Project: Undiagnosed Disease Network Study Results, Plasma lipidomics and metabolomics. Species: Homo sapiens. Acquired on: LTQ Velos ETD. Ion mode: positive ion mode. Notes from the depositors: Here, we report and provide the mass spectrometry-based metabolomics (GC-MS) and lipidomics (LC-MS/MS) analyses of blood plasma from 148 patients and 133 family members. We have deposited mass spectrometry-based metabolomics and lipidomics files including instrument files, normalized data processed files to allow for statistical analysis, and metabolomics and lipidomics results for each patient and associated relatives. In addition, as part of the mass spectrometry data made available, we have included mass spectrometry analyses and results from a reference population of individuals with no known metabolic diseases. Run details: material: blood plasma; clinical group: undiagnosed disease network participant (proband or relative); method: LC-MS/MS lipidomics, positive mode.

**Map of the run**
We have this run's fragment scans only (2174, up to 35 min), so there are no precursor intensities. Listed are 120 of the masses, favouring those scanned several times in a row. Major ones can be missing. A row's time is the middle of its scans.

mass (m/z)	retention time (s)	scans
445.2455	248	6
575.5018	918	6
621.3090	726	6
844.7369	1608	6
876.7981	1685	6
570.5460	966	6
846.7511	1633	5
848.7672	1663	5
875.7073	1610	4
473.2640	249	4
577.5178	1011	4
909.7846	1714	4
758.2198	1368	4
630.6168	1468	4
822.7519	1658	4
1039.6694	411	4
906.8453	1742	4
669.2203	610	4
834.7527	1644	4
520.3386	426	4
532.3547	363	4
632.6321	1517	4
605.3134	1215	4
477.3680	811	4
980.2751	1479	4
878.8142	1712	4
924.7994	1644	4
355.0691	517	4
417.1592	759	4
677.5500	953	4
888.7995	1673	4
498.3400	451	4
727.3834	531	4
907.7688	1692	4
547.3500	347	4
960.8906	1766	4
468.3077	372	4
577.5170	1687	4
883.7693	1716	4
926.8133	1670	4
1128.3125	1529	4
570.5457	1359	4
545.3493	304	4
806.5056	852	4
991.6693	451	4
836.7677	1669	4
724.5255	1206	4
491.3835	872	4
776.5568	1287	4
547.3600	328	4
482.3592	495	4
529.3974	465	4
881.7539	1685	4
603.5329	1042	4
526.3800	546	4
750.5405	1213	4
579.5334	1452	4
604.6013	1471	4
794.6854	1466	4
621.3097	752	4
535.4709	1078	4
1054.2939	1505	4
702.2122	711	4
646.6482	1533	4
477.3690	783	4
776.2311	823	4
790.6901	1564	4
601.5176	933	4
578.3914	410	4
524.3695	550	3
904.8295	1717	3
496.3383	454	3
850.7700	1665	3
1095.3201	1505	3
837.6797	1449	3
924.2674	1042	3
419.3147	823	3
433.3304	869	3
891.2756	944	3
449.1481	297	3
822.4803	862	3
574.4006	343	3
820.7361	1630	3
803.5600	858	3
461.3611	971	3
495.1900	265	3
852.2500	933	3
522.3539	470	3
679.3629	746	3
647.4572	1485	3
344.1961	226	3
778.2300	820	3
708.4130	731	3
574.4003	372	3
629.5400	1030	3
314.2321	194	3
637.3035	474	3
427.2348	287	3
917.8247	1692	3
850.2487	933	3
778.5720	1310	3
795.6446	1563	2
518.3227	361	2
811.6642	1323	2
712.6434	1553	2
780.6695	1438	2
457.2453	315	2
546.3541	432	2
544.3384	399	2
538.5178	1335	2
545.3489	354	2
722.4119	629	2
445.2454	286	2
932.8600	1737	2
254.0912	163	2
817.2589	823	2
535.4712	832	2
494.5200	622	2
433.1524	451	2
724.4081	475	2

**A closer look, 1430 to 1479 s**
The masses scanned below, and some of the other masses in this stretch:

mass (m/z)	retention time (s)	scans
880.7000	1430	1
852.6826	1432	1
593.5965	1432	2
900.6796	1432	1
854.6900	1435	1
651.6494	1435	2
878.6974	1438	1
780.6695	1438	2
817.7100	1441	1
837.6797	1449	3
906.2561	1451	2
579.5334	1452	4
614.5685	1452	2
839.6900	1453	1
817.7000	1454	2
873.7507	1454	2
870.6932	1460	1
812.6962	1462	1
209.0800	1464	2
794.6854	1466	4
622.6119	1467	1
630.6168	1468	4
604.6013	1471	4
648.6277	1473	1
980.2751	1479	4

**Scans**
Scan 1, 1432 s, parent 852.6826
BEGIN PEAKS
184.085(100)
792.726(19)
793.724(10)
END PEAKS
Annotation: Best ion formula, uncertain: C50H95NO7P+. Likely class: Glycerophospholipids. This scan alone may not settle the call.

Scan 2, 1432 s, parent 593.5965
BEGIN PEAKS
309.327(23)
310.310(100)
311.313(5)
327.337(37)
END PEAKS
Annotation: Likely CCCCCCCCCCCCCCCCCC(=O)NCCNC(=O)CCCCCCCCCCCCCCCCC or a close isomer (C38H76N2O2, [M+H]+). Likely class: Fatty Acyls.
Peak assignments:
- 309.327 C20H41N2+
- 310.310 C20H40NO+
- 327.337 C20H43N2O+

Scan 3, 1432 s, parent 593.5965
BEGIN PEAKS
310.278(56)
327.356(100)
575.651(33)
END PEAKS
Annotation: Best ion formula, uncertain: C38H77N2O2+. This scan alone may not settle the call. Much of the strong signal is not assigned to this ion.

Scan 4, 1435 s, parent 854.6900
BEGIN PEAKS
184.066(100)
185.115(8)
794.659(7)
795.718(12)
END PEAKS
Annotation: Best ion formula, uncertain: C50H95NO7P+. The selected precursor is its M+2 isotope peak.

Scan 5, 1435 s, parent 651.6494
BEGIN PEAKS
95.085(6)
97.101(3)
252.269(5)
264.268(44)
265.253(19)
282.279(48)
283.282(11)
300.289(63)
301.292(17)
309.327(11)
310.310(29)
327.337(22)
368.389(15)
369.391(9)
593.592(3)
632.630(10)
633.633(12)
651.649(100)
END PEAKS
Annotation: Likely inorganic or metal-containing ion. This scan alone may not settle the call.

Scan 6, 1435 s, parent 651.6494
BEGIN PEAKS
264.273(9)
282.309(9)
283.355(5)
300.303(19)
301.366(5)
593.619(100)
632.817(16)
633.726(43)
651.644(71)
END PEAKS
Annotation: Likely inorganic or metal-containing ion. This scan alone may not settle the call.

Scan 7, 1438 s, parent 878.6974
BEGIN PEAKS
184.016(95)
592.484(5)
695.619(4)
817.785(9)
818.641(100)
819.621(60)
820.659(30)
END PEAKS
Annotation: Likely the lipid PC O-44:5 (C52H96NO7P, [M+H]+). This scan alone may not settle the call.
Peak assignments:
- 184.016 C7H7NO3P+
- 592.484 C36H67NO3P+
- 818.641 C49H89NO6P+ loss of C3H8O
- 820.659 C49H91NO6P+ loss of C3H6O

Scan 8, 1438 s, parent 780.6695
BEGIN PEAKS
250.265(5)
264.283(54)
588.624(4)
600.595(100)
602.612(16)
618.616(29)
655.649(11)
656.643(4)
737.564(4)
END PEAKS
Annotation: Best ion formula, uncertain: C47H90NO7+. This ion alone may not settle the call.

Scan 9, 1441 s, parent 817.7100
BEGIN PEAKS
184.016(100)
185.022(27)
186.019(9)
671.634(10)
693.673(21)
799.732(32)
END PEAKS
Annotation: Best ion formula, uncertain: C47H98N2O6P+. This scan alone may not settle the call.
Peak assignments:
- 184.016 C7H7NO3P+

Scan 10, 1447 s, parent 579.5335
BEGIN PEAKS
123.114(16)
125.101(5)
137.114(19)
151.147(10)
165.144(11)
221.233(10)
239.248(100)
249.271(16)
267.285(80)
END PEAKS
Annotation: Composition C37H71O4+; not identified further. This scan alone may not settle the call.

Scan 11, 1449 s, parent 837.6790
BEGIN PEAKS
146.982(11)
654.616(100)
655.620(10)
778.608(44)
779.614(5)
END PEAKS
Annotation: Likely the lipid SM 42:1;O2 (C47H95N2O6P, [M+Na]+).
Peak assignments:
- 146.982 C2H5NaO4P+
- 778.608 C44H86NNaO6P+ loss of C3H9N

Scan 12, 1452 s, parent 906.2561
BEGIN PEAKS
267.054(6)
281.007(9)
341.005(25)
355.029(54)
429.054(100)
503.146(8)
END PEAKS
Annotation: Likely siloxane background ion. This scan alone may not settle the call.

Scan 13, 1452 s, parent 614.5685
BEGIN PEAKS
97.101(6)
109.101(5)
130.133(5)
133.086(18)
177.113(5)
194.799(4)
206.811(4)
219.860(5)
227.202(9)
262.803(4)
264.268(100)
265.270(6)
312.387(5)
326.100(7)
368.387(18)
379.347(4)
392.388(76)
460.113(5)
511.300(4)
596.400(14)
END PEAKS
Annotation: Best ion formula, uncertain: C37H76NO5+.
Peak assignments:
- 97.101 C7H13+
- 109.101 C8H13+
- 264.268 C18H34N+
- 368.387 C24H50NO+

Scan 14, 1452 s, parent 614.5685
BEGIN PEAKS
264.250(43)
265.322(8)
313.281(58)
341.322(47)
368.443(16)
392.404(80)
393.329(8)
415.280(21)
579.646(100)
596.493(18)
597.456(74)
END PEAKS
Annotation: Composition C37H76NO5+; not identified further. This scan alone may not settle the call.

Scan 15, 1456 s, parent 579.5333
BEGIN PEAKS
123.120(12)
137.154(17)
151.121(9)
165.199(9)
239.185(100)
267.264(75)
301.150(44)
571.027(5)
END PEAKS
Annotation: Composition C37H71O4+; not identified further. This scan alone may not settle the call.

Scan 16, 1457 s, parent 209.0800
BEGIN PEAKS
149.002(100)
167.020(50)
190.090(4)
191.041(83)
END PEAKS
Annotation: Composition C11H13O4+; not identified further. This scan alone may not settle the call. Much of the strong signal is not assigned to this ion.

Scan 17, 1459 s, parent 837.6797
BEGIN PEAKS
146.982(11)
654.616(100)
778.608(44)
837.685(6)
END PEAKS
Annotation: Likely the lipid SM 42:1;O2 (C47H95N2O6P, [M+Na]+).
Peak assignments:
- 146.982 C2H5NaO4P+
- 778.608 C44H86NNaO6P+ loss of C3H9N
- 837.685 C47H95N2NaO6P+ precursor

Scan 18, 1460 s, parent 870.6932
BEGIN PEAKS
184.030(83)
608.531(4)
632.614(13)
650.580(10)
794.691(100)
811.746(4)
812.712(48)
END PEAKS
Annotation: A weak lead: PC 42:2, C50H97NO8P, [M]+. This scan alone may not settle the call.

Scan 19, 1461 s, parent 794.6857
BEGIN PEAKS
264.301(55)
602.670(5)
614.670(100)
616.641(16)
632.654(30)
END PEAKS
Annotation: Composition C48H92NO7+; not identified further. This scan alone may not settle the call.

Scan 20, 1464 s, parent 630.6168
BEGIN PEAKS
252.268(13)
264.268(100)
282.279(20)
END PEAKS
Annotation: A weak lead: Cer 42:2;O2, C42H81NO3, [M+H-H2O]+.
Peak assignments:
- 252.268 C17H34N+
- 264.268 C18H34N+
- 282.279 C18H36NO+

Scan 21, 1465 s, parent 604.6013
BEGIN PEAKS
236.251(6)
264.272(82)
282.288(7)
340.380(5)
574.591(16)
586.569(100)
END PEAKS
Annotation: A weak lead: Cer 40:1;O2, C40H79NO3, [M+H-H2O]+.
Peak assignments:
- 574.591 C39H76NO+ loss of CH2O
- 586.569 C40H74O2+•

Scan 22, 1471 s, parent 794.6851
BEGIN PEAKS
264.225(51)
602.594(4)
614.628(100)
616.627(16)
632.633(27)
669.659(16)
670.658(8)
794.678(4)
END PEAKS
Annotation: Composition C48H92NO7+; not identified further. This scan alone may not settle the call.

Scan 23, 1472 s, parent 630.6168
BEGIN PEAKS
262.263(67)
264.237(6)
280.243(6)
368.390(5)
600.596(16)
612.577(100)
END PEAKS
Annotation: Best ion formula, uncertain: C42H80NO2+. This scan alone may not settle the call. Much of the strong signal is not assigned to this ion.

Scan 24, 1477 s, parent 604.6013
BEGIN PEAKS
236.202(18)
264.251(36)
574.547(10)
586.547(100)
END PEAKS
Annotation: Composition C40H78NO2+; not identified further. This scan alone may not settle the call. Much of the strong signal is not assigned to this ion.

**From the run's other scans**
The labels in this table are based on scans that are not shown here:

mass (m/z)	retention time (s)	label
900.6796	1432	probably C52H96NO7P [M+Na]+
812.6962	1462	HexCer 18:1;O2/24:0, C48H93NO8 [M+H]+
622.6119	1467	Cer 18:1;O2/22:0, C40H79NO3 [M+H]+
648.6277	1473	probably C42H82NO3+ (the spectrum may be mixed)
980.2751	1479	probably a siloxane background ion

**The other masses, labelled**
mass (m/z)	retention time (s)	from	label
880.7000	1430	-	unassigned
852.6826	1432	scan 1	tentatively C50H95NO7P+
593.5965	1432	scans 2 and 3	likely CCCCCCCCCCCCCCCCCC(=O)NCCNC(=O)CCCCCCCCCCCCCCCCC or an isomer, C38H76N2O2 [M+H]+, usually a lab contaminant
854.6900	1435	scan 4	perhaps an isotope peak of C50H95NO7P+
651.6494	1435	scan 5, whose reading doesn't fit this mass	unassigned
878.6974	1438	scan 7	likely PC O-44:5, C52H96NO7P [M+H]+
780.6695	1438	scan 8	tentatively C47H90NO7+
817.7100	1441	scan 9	tentatively C47H98N2O6P+
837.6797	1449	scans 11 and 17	likely SM 42:1;O2, C47H95N2O6P [M+Na]+
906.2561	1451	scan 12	probably a siloxane background ion
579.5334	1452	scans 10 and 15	probably C37H71O4+
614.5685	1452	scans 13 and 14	tentatively C37H76NO5+
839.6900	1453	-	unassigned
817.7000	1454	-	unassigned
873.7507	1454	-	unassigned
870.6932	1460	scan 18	tentatively PC 42:2, C50H97NO8P [M]+
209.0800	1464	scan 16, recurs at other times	probably C11H13O4+ (the spectrum may be mixed) (perhaps background, or a peak's tail)
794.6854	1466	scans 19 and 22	probably C48H92NO7+
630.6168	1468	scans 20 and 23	tentatively Cer 42:2;O2, C42H81NO3 [M+H-H2O]+
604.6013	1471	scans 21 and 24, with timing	probably [M+H-H2O]+ of the molecule that gives 622.6119 (Cer 18:1;O2/22:0)

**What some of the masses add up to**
- At 1467 s, 2 masses probably come from one molecule, Cer 18:1;O2/22:0 (C40H79NO3): 622.6119 [M+H]+ and 604.6013 [M+H-H2O]+.